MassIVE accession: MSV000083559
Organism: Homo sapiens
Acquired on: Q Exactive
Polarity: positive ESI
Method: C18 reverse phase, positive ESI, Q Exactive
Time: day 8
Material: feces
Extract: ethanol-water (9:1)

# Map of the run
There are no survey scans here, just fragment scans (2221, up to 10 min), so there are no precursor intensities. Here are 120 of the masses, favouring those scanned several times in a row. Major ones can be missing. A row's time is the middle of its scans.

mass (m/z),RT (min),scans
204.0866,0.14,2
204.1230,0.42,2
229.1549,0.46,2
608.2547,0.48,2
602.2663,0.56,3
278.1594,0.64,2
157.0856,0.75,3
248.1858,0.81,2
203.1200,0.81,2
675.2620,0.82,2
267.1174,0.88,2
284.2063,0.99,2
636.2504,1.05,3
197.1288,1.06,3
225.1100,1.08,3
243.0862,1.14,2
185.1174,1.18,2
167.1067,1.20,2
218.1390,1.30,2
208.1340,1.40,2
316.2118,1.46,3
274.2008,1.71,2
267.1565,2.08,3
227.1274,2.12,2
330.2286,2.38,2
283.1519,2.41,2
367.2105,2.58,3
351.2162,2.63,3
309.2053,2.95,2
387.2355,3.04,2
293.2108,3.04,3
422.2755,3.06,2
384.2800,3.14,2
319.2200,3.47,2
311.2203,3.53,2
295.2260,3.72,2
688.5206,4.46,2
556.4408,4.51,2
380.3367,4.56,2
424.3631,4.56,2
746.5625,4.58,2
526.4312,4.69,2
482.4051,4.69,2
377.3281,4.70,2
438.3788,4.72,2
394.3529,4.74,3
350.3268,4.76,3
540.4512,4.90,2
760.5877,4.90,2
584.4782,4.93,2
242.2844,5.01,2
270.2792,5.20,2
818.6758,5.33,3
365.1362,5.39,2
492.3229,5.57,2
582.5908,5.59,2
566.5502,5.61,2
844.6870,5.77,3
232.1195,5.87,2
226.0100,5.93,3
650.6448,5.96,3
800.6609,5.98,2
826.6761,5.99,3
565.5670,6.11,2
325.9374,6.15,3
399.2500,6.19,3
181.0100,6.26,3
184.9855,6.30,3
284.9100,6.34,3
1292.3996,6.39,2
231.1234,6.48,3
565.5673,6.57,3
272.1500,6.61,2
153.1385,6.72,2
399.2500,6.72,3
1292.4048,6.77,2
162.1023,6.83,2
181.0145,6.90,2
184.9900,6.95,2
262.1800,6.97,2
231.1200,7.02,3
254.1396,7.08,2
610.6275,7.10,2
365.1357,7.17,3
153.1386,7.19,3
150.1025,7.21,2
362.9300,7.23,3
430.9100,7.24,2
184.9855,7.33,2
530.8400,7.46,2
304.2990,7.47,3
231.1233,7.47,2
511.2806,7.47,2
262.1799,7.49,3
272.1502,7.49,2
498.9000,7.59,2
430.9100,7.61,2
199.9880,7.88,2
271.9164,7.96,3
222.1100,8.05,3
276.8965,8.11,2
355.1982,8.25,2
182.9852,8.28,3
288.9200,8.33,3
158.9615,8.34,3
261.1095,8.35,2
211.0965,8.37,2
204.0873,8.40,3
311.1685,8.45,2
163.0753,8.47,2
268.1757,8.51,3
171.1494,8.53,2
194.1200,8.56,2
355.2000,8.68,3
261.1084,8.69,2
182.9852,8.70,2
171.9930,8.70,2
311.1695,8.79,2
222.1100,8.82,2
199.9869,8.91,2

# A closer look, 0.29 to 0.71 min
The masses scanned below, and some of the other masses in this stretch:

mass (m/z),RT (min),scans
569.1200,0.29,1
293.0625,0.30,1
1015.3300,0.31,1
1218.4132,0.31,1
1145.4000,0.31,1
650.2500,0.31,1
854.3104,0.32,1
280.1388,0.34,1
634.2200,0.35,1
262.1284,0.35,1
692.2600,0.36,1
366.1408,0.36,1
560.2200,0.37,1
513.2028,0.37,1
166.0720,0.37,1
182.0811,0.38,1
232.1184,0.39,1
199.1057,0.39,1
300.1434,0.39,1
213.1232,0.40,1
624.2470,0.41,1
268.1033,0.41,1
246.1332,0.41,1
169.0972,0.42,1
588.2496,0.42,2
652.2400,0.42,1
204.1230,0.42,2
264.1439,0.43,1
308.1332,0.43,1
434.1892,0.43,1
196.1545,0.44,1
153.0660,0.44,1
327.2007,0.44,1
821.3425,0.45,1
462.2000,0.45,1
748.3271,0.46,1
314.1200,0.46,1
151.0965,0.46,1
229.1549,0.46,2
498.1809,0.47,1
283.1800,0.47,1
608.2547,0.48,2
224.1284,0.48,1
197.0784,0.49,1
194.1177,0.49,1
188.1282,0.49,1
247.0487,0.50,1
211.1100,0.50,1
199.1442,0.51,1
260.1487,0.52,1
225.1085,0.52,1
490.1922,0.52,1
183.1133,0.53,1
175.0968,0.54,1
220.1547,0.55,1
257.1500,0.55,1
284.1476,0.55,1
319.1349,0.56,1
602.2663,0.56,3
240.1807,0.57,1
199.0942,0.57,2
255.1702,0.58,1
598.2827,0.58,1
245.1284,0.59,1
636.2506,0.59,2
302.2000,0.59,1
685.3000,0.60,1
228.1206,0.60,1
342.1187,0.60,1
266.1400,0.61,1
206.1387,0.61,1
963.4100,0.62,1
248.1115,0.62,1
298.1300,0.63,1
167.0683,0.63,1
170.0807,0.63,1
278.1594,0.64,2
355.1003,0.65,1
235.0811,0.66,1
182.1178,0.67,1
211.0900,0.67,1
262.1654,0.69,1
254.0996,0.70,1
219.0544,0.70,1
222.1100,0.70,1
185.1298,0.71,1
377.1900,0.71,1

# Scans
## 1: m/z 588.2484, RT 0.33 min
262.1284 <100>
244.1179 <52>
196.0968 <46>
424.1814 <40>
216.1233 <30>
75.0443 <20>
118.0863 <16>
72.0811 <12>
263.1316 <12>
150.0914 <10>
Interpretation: Ion C23H42NO16+, likely [M+H]+ of C23H41NO16; structure open.
Assigned peaks: 72.0811: C4H10N+; 75.0443: C3H7O2+; 118.0863: C5H12NO2+; 150.0914: C9H12NO+; 196.0968: C10H14NO3+; 216.1233: C10H18NO4+; 244.1179: C11H18NO5+; 262.1284: C11H20NO6+; 424.1814: C17H30NO11+

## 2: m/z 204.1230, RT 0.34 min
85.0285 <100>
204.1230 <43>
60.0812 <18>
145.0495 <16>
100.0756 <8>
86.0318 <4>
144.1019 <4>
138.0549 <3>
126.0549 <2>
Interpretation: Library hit: Acetylcarnitine; C9H18NO4; [M]+; O(C(C)=O)C(CC(=O)O)C[N+](C)(C)C.
Assigned peaks: 60.0812: C3H10N+ protonated trimethylamine; 85.0285: C4H5O2+ acylcarnitine marker; 144.1019: C7H14NO2+ (loss of C2H4O2); 145.0495: C6H9O4+ from *CC(CC(=O)O)OC(C)=O; 204.1230: C9H18NO4+ precursor

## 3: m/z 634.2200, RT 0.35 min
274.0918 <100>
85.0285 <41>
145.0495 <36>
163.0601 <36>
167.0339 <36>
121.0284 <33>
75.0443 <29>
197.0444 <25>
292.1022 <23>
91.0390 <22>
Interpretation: Ion C23H40NO19+, likely [M+H]+ of C23H39NO19; structure open.
Assigned peaks: 75.0443: C3H7O2+; 85.0285: C4H5O2+; 91.0390: C3H7O3+; 121.0284: C7H5O2+; 145.0495: C6H9O4+; 163.0601: C6H11O5+; 167.0339: C8H7O4+; 197.0444: C9H9O5+; 274.0918: C11H16NO7+; 292.1022: C11H18NO8+

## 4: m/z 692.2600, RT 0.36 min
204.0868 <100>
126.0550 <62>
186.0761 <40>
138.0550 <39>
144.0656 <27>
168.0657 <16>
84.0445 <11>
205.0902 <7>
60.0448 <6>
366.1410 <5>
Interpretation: [M+H]+ of C26H45NO20; a weak lead is alpha-Galp-(1->4)-[alpha-Fucp-(1->2)]-Galp-(1->4)-GlcpNAc, CC(=O)NC1C(O)OC(CO)C(OC2OC(CO)C(OC3OC(CO)C(O)C(O)C3O)C(O)C2OC2OC(C)C(O)C(O)C2O)C1O or something close to it.
Assigned peaks: 60.0448: C2H6NO+; 84.0445: C4H6NO+; 126.0550: C6H8NO2+; 138.0550: C7H8NO2+; 144.0656: C6H10NO3+; 168.0657: C8H10NO3+; 186.0761: C8H12NO4+; 204.0868: C8H14NO5+; 366.1410: C14H24NO10+

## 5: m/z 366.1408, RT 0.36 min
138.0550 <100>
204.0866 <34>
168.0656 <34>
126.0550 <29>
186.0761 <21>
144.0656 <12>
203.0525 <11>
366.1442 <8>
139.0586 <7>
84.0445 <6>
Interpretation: Ion formula C14H24NO10+; adduct and structure open. Class: Organooxygen compounds.
Assigned peaks: 84.0445: C4H6NO+; 126.0550: C6H8NO2+; 138.0550: C7H8NO2+; 144.0656: C6H10NO3+; 168.0656: C8H10NO3+; 186.0761: C8H12NO4+; 204.0866: C8H14NO5+

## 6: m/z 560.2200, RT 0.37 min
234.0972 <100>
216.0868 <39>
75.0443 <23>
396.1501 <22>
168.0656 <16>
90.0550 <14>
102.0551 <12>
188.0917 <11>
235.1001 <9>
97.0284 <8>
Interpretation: Ion C21H38NO16+, likely [M+H]+ of C21H37NO16; structure open.
Assigned peaks: 75.0443: C3H7O2+; 90.0550: C3H8NO2+; 97.0284: C5H5O2+; 102.0551: C4H8NO2+; 168.0656: C8H10NO3+; 188.0917: C8H14NO4+; 216.0868: C9H14NO5+; 234.0972: C9H16NO6+; 396.1501: C15H26NO11+

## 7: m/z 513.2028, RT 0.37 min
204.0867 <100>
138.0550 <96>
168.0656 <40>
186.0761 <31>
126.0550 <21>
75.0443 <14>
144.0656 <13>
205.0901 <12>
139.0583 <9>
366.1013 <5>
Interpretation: Fragments with one fitting formula: 144.0656 C6H10NO3+, 75.0443 C3H7O2+. Formula: undetermined. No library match.

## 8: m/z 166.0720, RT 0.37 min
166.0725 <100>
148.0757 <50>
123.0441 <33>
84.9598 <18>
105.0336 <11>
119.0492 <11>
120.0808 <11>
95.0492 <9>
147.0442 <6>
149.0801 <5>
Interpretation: Ion formula probably C6H8N5O+. This spectrum alone may not be enough to confirm it.

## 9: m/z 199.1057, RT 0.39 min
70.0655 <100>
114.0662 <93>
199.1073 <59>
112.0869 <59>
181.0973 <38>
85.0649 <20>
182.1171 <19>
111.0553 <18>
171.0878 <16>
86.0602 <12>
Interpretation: Fragments with one fitting formula: 86.0602 C4H8NO+, 70.0655 C4H8N+. Formula: undetermined. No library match.

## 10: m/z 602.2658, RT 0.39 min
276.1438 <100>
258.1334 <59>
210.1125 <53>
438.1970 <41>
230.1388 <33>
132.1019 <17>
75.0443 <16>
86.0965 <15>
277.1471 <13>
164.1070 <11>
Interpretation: Ion C24H44NO16+, likely [M+H]+ of C24H43NO16; structure open.
Assigned peaks: 75.0443: C3H7O2+; 86.0965: C5H12N+; 132.1019: C6H14NO2+; 164.1070: C10H14NO+; 210.1125: C11H16NO3+; 230.1388: C11H20NO4+; 258.1334: C12H20NO5+; 276.1438: C12H22NO6+; 438.1970: C18H32NO11+

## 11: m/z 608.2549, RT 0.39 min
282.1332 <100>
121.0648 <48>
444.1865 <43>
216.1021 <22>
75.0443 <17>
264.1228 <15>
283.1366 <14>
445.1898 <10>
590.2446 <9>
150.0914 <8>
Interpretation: Ion C26H42NO15+, likely [M+H]+ of C26H41NO15; structure open.
Assigned peaks: 75.0443: C3H7O2+; 121.0648: C8H9O+; 150.0914: C9H12NO+; 216.1021: C13H14NO2+; 264.1228: C14H18NO4+; 282.1332: C14H20NO5+; 444.1865: C20H30NO10+; 590.2446: C26H40NO14+ (loss of H2O)

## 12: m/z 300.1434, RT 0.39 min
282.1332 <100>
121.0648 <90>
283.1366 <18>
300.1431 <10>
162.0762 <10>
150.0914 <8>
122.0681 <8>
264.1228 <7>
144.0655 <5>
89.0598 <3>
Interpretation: Ion C14H22NO6+, likely [M+H]+ of C14H21NO6; structure open.
Assigned peaks: 121.0648: C8H9O+; 144.0655: C6H10NO3+; 150.0914: C9H12NO+; 162.0762: C6H12NO4+; 264.1228: C14H18NO4+ (loss of 2 H2O); 282.1332: C14H20NO5+ (loss of H2O); 300.1431: C14H22NO6+ precursor
Candidates for C14H21NO6 [M+H]+, with the chance of each: 0.06 Oc1ccc(CCNCC2(O)OCC(O)C(O)C2O)cc1 (in silico); 0.05 OCC1OC(O)(CNCCc2ccc(O)cc2)C(O)C1O (in silico); 0.89 other

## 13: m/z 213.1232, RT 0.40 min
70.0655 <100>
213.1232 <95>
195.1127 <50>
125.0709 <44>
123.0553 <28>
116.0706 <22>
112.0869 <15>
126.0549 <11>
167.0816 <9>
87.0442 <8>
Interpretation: Ion C10H17N2O3+, likely [M+H]+ of C10H16N2O3; structure open. Class: Carboxylic acids and derivatives.
Assigned peaks: 70.0655: C4H8N+; 87.0442: C4H7O2+; 116.0706: C5H10NO2+ (loss of C5H7NO); 123.0553: C6H7N2O+ (loss of C4H10O2); 125.0709: C6H9N2O+ (loss of C4H8O2); 126.0549: C6H8NO2+ (loss of C4H9NO); 167.0816: C8H11N2O2+ (loss of C2H6O); 195.1127: C10H15N2O2+ (loss of H2O); 213.1232: C10H17N2O3+ precursor
Candidates for C10H16N2O3 [M+H]+, with the chance of each: 0.49 Pro-Pro, O=C(O)C1CCCN1C(=O)C1CCCN1; 0.51 other

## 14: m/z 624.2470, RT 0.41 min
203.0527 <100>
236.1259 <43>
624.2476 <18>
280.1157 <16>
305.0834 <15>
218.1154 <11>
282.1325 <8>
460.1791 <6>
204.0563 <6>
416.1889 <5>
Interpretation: Ion C24H43NNaO16+, likely [M+Na]+ of C24H43NO16; structure open. Another ion of the same compound would help confirm this.
Assigned peaks: 203.0527: C6H12NaO6+; 218.1154: C11H17NNaO2+; 236.1259: C11H19NNaO3+; 280.1157: C12H19NNaO5+; 305.0834: C10H18NaO9+; 460.1791: C18H31NNaO11+; 624.2476: C24H43NNaO16+ precursor

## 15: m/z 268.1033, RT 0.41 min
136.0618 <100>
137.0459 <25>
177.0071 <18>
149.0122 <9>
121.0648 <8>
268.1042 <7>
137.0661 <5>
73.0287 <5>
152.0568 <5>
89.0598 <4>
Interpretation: [M+H]+ of C10H13N5O4; best candidate, uncertain: Adenosine, Nc1ncnc2c1ncn2C1OC(CO)C(O)C1O.
Assigned peaks: 73.0287: C3H5O2+; 89.0598: C4H9O2+; 136.0618: C5H6N5+; 137.0459: C5H5N4O+; 152.0568: C5H6N5O+; 268.1042: C10H14N5O4+ precursor
Candidates for C10H13N5O4 [M+H]+, with the chance of each: 0.65 Adenosine, Nc1ncnc2c1ncn2C1OC(CO)C(O)C1O; 0.35 other

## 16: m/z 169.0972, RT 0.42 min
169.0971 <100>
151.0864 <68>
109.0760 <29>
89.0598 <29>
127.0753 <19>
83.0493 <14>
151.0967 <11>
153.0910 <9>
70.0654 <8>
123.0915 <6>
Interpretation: Ion formula C8H13N2O2+; adduct and structure open.
Assigned peaks: 70.0654: C4H8N+ (loss of C4H5NO2); 83.0493: C5H7O+ (loss of C3H6N2O); 109.0760: C6H9N2+ (loss of C2H4O2); 123.0915: C7H11N2+ (loss of CH2O2); 127.0753: C7H11O2+ (loss of CH2N2); 151.0864: C8H11N2O+ (loss of H2O); 169.0971: C8H13N2O2+ precursor

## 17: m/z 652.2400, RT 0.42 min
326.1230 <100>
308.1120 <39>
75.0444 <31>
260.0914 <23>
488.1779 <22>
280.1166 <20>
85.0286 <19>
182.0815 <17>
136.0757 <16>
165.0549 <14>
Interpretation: Ion C27H42NO17+, likely [M+H]+ of C27H41NO17; structure open.
Assigned peaks: 75.0444: C3H7O2+; 85.0286: C4H5O2+; 136.0757: C8H10NO+; 165.0549: C9H9O3+; 182.0815: C9H12NO3+; 260.0914: C14H14NO4+; 280.1166: C14H18NO5+; 308.1120: C15H18NO6+; 326.1230: C15H20NO7+; 488.1779: C21H30NO12+

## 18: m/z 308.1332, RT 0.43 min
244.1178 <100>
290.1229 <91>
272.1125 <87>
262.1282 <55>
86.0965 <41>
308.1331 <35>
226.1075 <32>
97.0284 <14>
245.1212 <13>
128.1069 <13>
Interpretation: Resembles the [M+H]+ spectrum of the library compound (CC(C)(C)C(N)C(=O)OCC(=O)C(O)C(O)C(O)CO, m/z 294.1547); the precursor differs by +O -H2. That gives C12H21NO8 ([M+H]+). The formula is firmer than the structure.
Assigned peaks: 86.0965: C5H12N+; 97.0284: C5H5O2+; 128.1069: C7H14NO+; 226.1075: C11H16NO4+; 244.1178: C11H18NO5+ (loss of CH2O2 + H2O); 262.1282: C11H20NO6+ (loss of CH2O2); 272.1125: C12H18NO6+ (loss of 2 H2O); 290.1229: C12H20NO7+ (loss of H2O); 308.1331: C12H22NO8+ precursor

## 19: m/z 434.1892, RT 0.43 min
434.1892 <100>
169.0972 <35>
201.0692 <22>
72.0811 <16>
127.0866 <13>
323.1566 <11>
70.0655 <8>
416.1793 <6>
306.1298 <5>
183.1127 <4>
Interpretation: Ion C17H32N5O4S2+, likely [M+H]+ of C17H31N5O4S2; structure open.
Assigned peaks: 70.0655: C4H8N+; 72.0811: C4H10N+; 127.0866: C6H11N2O+; 169.0972: C8H13N2O2+; 183.1127: C9H15N2O2+; 306.1298: C12H24N3O2S2+; 323.1566: C12H27N4O2S2+; 416.1793: C17H30N5O3S2+ (loss of H2O); 434.1892: C17H32N5O4S2+ precursor

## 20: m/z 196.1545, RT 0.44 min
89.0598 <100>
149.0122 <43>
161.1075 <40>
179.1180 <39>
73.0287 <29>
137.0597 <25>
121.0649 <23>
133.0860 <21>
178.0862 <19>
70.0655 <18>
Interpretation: Ion formula C8H22NO4+; adduct and structure open. This scan alone may not settle the call.

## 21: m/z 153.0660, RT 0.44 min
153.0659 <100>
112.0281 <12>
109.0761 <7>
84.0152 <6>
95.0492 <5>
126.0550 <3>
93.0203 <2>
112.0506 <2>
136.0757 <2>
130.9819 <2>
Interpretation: Ion C7H9N2O2+, likely [M+H]+ of C7H8N2O2; structure open.

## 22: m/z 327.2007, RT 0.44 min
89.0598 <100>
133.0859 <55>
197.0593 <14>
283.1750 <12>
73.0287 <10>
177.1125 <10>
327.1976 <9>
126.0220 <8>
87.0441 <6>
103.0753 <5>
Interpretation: [M+H]+ of C14H30O8; best candidate, uncertain: heptaethylene glycol, OCCOCCOCCOCCOCCOCCOCCO.
Assigned peaks: 73.0287: C3H5O2+; 87.0441: C4H7O2+; 89.0598: C4H9O2+; 103.0753: C5H11O2+; 133.0859: C6H13O3+; 177.1125: C8H17O4+; 283.1750: C12H27O7+ (loss of C2H4O); 327.1976: C14H31O8+ precursor
Candidates for C14H30O8 [M+H]+, with the chance of each: 0.56 heptaethylene glycol, OCCOCCOCCOCCOCCOCCOCCO; 0.44 other

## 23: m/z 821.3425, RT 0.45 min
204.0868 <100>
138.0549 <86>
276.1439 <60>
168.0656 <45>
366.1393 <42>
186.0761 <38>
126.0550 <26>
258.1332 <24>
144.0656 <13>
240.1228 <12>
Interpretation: Ion C32H57N2O22+, likely [M+H]+ of C32H56N2O22; structure open. Class: Organooxygen compounds.
Assigned peaks: 126.0550: C6H8NO2+; 138.0549: C7H8NO2+; 144.0656: C6H10NO3+; 168.0656: C8H10NO3+; 186.0761: C8H12NO4+; 204.0868: C8H14NO5+; 240.1228: C12H18NO4+; 258.1332: C12H20NO5+; 276.1439: C12H22NO6+; 366.1393: C14H24NO10+

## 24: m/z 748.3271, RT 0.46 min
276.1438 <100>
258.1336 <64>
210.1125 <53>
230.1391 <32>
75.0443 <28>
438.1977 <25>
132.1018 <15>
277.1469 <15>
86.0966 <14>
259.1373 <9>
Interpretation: Ion C30H54NO20+, likely [M+H]+ of C30H53NO20; structure open.
Assigned peaks: 75.0443: C3H7O2+; 86.0966: C5H12N+; 132.1018: C6H14NO2+; 210.1125: C11H16NO3+; 230.1391: C11H20NO4+; 258.1336: C12H20NO5+; 276.1438: C12H22NO6+; 438.1977: C18H32NO11+

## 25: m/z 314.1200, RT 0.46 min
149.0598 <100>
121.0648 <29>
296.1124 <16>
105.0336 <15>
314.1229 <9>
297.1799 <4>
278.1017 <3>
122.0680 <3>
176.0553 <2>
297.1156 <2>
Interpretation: Ion C12H21NNaO7+, likely [M+Na]+ of C12H21NO7; structure open. Another ion of the same compound would help confirm this.
Assigned peaks: 105.0336: C7H5O+; 121.0648: C8H9O+; 149.0598: C9H9O2+; 296.1124: C12H19NNaO6+ (loss of H2O); 314.1229: C12H21NNaO7+ precursor

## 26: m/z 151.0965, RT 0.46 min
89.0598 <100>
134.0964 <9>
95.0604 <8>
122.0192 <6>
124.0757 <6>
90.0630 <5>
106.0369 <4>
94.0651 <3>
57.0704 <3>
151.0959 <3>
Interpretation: Ion C6H15O4+, likely [M+H]+ of C6H14O4; structure open. This scan alone may not settle the call.
Assigned peaks: 89.0598: C4H9O2+ (loss of C2H6O2); 151.0959: C6H15O4+ precursor
Candidates for C6H14O4 [M+H]+, with the chance of each: 0.42 Triethylene glycol, OCCOCCOCCO; 0.03 1-[2-(2-hydroxyethoxy)ethoxy]ethanol, CC(O)OCCOCCO; 0.55 other

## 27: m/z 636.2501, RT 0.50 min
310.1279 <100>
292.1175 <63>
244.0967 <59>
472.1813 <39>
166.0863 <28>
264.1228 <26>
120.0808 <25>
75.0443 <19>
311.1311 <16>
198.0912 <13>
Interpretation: Ion C27H42NO16+, likely [M+H]+ of C27H41NO16; structure open. Class: Organooxygen compounds.
Assigned peaks: 75.0443: C3H7O2+; 120.0808: C8H10N+; 166.0863: C9H12NO2+; 198.0912: C13H12NO+; 244.0967: C14H14NO3+; 264.1228: C14H18NO4+; 292.1175: C15H18NO5+; 310.1279: C15H20NO6+; 472.1813: C21H30NO11+

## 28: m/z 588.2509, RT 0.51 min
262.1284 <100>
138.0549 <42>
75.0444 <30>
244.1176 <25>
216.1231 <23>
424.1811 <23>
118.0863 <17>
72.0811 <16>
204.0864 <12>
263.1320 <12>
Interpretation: Ion C23H42NO16+, likely [M+H]+ of C23H41NO16; structure open.
Assigned peaks: 72.0811: C4H10N+; 75.0444: C3H7O2+; 118.0863: C5H12NO2+; 138.0549: C7H8NO2+; 204.0864: C8H14NO5+; 216.1231: C10H18NO4+; 244.1176: C11H18NO5+; 262.1284: C11H20NO6+; 424.1811: C17H30NO11+

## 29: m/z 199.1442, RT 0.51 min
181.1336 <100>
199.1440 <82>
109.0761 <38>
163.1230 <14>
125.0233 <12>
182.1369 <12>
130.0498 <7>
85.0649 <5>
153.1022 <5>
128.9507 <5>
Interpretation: Ion formula C10H19N2O2+; adduct and structure open.
Assigned peaks: 85.0649: C5H9O+; 109.0761: C6H9N2+ (loss of C4H10O2); 153.1022: C8H13N2O+ (loss of C2H6O); 163.1230: C10H15N2+ (loss of 2 H2O); 181.1336: C10H17N2O+ (loss of H2O); 199.1440: C10H19N2O2+ precursor

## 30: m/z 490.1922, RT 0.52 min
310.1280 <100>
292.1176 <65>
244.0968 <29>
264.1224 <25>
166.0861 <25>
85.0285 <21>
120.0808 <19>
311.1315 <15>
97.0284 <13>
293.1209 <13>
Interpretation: Ion C21H32NO12+, likely [M+H]+ of C21H31NO12; structure open.
Assigned peaks: 85.0285: C4H5O2+; 97.0284: C5H5O2+; 120.0808: C8H10N+; 166.0861: C9H12NO2+; 244.0968: C14H14NO3+; 264.1224: C14H18NO4+; 292.1176: C15H18NO5+; 310.1280: C15H20NO6+
Candidates for C21H31NO12 [M+H]+, with the chance of each: 0.24 O=C(O)C(Cc1ccccc1)NCC1(O)OCC(O)C(OC2OC(CO)C(O)C(O)C2O)C1O; 0.06 O=C(O)C(Cc1ccccc1)NCC1(O)OC(CO)C(OC2OC(CO)C(O)C(O)C2O)C1O (in silico); 0.70 other

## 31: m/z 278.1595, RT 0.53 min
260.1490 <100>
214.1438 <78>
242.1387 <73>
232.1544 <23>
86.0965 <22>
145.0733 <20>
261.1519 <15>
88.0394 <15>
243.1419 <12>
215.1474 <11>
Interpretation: Ion C12H24NO6+, likely [M+H]+ of C12H23NO6; structure open.
Assigned peaks: 86.0965: C5H12N+; 88.0394: C3H6NO2+; 214.1438: C11H20NO3+ (loss of CH2O2 + H2O); 232.1544: C11H22NO4+ (loss of CH2O2); 242.1387: C12H20NO4+ (loss of 2 H2O); 260.1490: C12H22NO5+ (loss of H2O)

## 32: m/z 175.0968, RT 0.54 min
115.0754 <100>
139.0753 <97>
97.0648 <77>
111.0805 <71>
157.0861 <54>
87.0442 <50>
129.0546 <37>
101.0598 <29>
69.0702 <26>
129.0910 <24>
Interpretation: Ion C8H15O4+, likely [M+H]+ of C8H14O4; structure open.
Assigned peaks: 69.0702: C5H9+; 87.0442: C4H7O2+ (loss of C4H8O2); 97.0648: C6H9O+ (loss of C2H6O3); 101.0598: C5H9O2+ (loss of C3H6O2); 111.0805: C7H11O+ (loss of CH2O2 + H2O); 115.0754: C6H11O2+ (loss of C2H4O2); 129.0546: C6H9O3+ (loss of C2H6O); 129.0910: C7H13O2+ (loss of CH2O2); 139.0753: C8H11O2+ (loss of 2 H2O); 157.0861: C8H13O3+ (loss of H2O)

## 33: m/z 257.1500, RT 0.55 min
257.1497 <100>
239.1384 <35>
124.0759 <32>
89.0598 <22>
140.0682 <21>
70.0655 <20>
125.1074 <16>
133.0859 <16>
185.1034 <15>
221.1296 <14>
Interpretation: Ion formula probably C12H21N2O4+.
Assigned peaks: 70.0655: C4H8N+; 89.0598: C4H9O2+; 124.0759: C7H10NO+; 125.1074: C7H13N2+; 133.0859: C6H13O3+; 221.1296: C12H17N2O2+ (loss of 2 H2O); 239.1384: C12H19N2O3+ (loss of H2O); 257.1497: C12H21N2O4+ precursor

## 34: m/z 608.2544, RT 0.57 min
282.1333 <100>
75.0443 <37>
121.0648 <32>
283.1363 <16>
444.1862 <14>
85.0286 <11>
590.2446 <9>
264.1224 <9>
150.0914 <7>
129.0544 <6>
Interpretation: Ion C26H42NO15+, likely [M+H]+ of C26H41NO15; structure open.
Assigned peaks: 75.0443: C3H7O2+; 85.0286: C4H5O2+; 121.0648: C8H9O+; 129.0544: C6H9O3+; 150.0914: C9H12NO+; 264.1224: C14H18NO4+; 282.1333: C14H20NO5+; 444.1862: C20H30NO10+; 590.2446: C26H40NO14+ (loss of H2O)

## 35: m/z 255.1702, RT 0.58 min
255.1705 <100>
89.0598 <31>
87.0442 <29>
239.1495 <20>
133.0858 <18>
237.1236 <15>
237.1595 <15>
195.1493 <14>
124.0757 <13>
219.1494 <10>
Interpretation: Ion C13H23N2O3+, likely [M+H]+ of C13H22N2O3; structure open.
Assigned peaks: 87.0442: C4H7O2+; 124.0757: C7H10NO+; 195.1493: C11H19N2O+ (loss of C2H4O2); 219.1494: C13H19N2O+ (loss of 2 H2O); 237.1595: C13H21N2O2+ (loss of H2O); 255.1705: C13H23N2O3+ precursor

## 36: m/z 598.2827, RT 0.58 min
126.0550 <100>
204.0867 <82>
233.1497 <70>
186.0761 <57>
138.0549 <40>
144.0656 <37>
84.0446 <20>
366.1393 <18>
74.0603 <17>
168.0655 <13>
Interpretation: Ion C24H44N3O14+, likely [M+H]+ of C24H43N3O14; structure open.
Assigned peaks: 74.0603: C3H8NO+; 84.0446: C4H6NO+; 126.0550: C6H8NO2+; 138.0549: C7H8NO2+; 144.0656: C6H10NO3+; 168.0655: C8H10NO3+; 186.0761: C8H12NO4+; 204.0867: C8H14NO5+; 233.1497: C10H21N2O4+; 366.1393: C14H24NO10+
Candidates for C24H43N3O14 [M+H]+, with the chance of each: 0.08 CCC(C)C(NC(=O)C(N)C(C)OC1OC(CO)C(O)C(OC2OC(CO)C(O)C(O)C2O)C1NC(C)=O)C(=O)O (in silico); 0.04 CC(=O)NC1C(OC(C)C(N)C(=O)NC(CC(C)C)C(=O)O)OC(CO)C(O)C1OC1OC(CO)C(O)C(O)C1O (in silico); 0.88 other

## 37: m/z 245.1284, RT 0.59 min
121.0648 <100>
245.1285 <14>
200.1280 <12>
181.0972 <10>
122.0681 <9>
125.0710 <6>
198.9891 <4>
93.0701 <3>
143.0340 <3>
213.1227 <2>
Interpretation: Tentative formulas, best first: C14H17N2O2+, score 0.51. If C14H17N2O2+: fragment formulas: 181.0972 C9H13N2O2+, 125.0710 C6H9N2O+, 121.0648 C8H9O+. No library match.

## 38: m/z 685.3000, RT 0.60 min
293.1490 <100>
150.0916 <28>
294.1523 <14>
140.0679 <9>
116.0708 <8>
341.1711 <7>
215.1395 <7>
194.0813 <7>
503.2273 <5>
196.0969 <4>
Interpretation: Ion formula probably C40H45O10+. Another ion of the same compound would help confirm this. Much of the strong signal is not assigned to this ion.

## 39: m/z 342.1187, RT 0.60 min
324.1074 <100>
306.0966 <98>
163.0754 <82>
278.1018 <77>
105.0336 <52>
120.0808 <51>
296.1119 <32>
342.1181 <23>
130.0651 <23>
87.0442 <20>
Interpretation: Ion C15H20NO8+, likely [M+H]+ of C15H19NO8; structure open. Class: Carboxylic acids and derivatives.
Assigned peaks: 87.0442: C4H7O2+; 105.0336: C7H5O+; 120.0808: C8H10N+; 130.0651: C9H8N+; 163.0754: C10H11O2+; 278.1018: C14H16NO5+ (loss of CH2O2 + H2O); 296.1119: C14H18NO6+ (loss of CH2O2); 306.0966: C15H16NO6+ (loss of 2 H2O); 324.1074: C15H18NO7+ (loss of H2O); 342.1181: C15H20NO8+ precursor
Candidates for C15H19NO8 [M+H]+, with the chance of each: 0.15 O=C(O)C(Cc1ccccc1)NC(=O)C1OC(O)C(O)C(O)C1O (in silico); 0.05 O=C(O)C(Cc1ccccc1)NCC(=O)C(O)C(O)C(O)C(=O)O; 0.80 other

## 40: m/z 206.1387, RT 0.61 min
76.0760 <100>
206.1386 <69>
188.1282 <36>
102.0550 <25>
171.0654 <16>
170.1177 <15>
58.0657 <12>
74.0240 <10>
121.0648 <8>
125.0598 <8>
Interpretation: [M+H]+ of C9H19NO4. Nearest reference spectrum Dexpanthenol, CC(C)(CO)C(O)C(=O)NCCCO; the fit is partial, so an isomer is as likely.
Assigned peaks: 58.0657: C3H8N+; 74.0240: C2H4NO2+; 76.0760: C3H10NO+; 102.0550: C4H8NO2+; 170.1177: C9H16NO2+ (loss of 2 H2O); 188.1282: C9H18NO3+ (loss of H2O); 206.1386: C9H20NO4+ precursor

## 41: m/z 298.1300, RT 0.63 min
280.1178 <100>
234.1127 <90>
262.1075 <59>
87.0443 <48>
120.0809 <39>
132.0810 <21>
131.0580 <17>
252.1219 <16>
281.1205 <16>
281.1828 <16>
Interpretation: Ion C14H20NO6+, likely [M+H]+ of C14H19NO6; structure open.
Assigned peaks: 87.0443: C4H7O2+; 120.0809: C8H10N+; 132.0810: C9H10N+; 234.1127: C13H16NO3+ (loss of CH2O2 + H2O); 252.1219: C13H18NO4+ (loss of CH2O2); 262.1075: C14H16NO4+ (loss of 2 H2O); 280.1178: C14H18NO5+ (loss of H2O)
Candidates for C14H19NO6 [M+H]+, with the chance of each: 0.24 O=C(O)C(Cc1ccccc1)NCC1(O)OCC(O)C1O; 0.19 O=C(O)C(Cc1ccccc1)NCC(=O)C(O)C(O)CO; 0.57 other

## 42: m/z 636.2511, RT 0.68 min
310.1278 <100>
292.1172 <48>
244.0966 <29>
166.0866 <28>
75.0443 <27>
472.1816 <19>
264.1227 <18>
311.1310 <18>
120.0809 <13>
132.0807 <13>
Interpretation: Ion C27H42NO16+, likely [M+H]+ of C27H41NO16; structure open.
Assigned peaks: 75.0443: C3H7O2+; 120.0809: C8H10N+; 132.0807: C9H10N+; 166.0866: C9H12NO2+; 244.0966: C14H14NO3+; 264.1227: C14H18NO4+; 292.1172: C15H18NO5+; 310.1278: C15H20NO6+; 472.1816: C21H30NO11+

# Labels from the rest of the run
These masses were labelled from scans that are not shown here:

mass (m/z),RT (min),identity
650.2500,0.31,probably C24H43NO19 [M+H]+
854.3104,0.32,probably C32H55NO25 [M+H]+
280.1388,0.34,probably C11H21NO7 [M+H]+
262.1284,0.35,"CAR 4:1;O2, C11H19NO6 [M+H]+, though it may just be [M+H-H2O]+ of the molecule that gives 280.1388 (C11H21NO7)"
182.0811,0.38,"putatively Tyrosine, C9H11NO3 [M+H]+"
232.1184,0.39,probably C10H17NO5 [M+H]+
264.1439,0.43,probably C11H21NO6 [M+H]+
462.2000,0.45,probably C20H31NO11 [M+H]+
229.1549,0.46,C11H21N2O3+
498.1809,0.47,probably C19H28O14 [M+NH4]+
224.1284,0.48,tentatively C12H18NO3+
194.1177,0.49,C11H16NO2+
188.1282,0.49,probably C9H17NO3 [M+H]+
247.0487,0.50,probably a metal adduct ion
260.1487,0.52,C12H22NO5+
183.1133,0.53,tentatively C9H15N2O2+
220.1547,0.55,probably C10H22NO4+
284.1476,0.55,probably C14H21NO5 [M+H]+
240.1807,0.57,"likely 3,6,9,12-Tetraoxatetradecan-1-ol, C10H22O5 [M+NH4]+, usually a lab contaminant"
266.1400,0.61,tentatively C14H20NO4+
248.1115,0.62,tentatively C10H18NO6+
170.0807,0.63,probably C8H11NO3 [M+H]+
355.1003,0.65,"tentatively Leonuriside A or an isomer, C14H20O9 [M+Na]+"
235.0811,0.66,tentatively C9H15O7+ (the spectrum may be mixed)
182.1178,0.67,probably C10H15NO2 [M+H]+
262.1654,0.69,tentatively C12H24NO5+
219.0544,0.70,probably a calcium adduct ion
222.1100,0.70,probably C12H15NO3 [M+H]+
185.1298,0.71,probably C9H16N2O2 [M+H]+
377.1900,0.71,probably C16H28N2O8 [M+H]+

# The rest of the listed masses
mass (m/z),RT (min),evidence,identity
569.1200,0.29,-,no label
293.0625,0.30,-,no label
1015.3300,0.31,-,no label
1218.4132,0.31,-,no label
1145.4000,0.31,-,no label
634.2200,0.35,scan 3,probably C23H39NO19 [M+H]+
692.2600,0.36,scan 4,"tentatively alpha-Galp-(1->4)-[alpha-Fucp-(1->2)]-Galp-(1->4)-GlcpNAc or an isomer, C26H45NO20 [M+H]+"
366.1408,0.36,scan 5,C14H24NO10+
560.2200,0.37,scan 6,probably C21H37NO16 [M+H]+
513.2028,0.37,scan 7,no label
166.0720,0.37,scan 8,tentatively C6H8N5O+
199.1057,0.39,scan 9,no label
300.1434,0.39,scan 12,probably C14H21NO6 [M+H]+
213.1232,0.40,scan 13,probably C10H16N2O3 [M+H]+
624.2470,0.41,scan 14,probably C24H43NO16 [M+Na]+
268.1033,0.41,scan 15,"tentatively Adenosine, C10H13N5O4 [M+H]+"
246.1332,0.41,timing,probably [M+H-H2O]+ of the molecule that gives 264.1439 (C11H21NO6)
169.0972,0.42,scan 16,C8H13N2O2+
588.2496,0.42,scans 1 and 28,probably C23H41NO16 [M+H]+
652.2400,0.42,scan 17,probably C27H41NO17 [M+H]+
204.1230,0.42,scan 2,"putatively Acetylcarnitine, C9H18NO4 [M]+"
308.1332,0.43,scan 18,probably C12H21NO8 [M+H]+
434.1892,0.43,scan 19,probably C17H31N5O4S2 [M+H]+
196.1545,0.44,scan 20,probably C8H22NO4+
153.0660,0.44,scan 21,probably C7H8N2O2 [M+H]+
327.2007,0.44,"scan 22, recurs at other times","tentatively heptaethylene glycol, C14H30O8 [M+H]+, usually a lab contaminant (perhaps background, or a peak's tail)"
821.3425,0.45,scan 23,probably C32H56N2O22 [M+H]+
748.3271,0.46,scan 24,probably C30H53NO20 [M+H]+
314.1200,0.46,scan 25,probably C12H21NO7 [M+Na]+
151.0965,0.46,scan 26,probably C6H14O4 [M+H]+
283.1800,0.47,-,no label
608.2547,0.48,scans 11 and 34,probably C26H41NO15 [M+H]+
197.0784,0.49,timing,probably [M+Na]+ of the molecule that gives 175.0968 (C8H14O4)
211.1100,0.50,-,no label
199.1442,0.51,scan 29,C10H19N2O2+
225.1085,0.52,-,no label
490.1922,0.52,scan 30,probably C21H31NO12 [M+H]+
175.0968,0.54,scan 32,probably C8H14O4 [M+H]+
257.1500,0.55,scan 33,tentatively C12H21N2O4+
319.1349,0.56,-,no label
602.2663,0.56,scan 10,probably C24H43NO16 [M+H]+
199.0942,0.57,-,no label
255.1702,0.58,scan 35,probably C13H22N2O3 [M+H]+
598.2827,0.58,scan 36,probably C24H43N3O14 [M+H]+
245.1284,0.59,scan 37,no label
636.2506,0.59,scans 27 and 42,probably C27H41NO16 [M+H]+
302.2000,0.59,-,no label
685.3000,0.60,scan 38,tentatively C40H45O10+ (the spectrum may be mixed)
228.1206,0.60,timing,probably [M+Na]+ of the molecule that gives 206.1387 (tentatively Dexpanthenol or an isomer)
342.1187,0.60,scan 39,probably C15H19NO8 [M+H]+
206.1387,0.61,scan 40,"tentatively Dexpanthenol or an isomer, C9H19NO4 [M+H]+"
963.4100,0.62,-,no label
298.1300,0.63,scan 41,probably C14H19NO6 [M+H]+
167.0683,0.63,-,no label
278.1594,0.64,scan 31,probably C12H23NO6 [M+H]+
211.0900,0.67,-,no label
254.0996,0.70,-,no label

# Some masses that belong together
- At 0.43 min, 2 masses probably come from one molecule, C11H21NO6: 264.1439 [M+H]+ and 246.1332 [M+H-H2O]+.
- At 0.54 min, 2 masses probably come from one molecule, C8H14O4: 175.0968 [M+H]+ and 197.0784 [M+Na]+.
- At 0.61 min, 2 masses probably come from one molecule, tentatively Dexpanthenol or an isomer (C9H19NO4): 206.1387 [M+H]+ and 228.1206 [M+Na]+.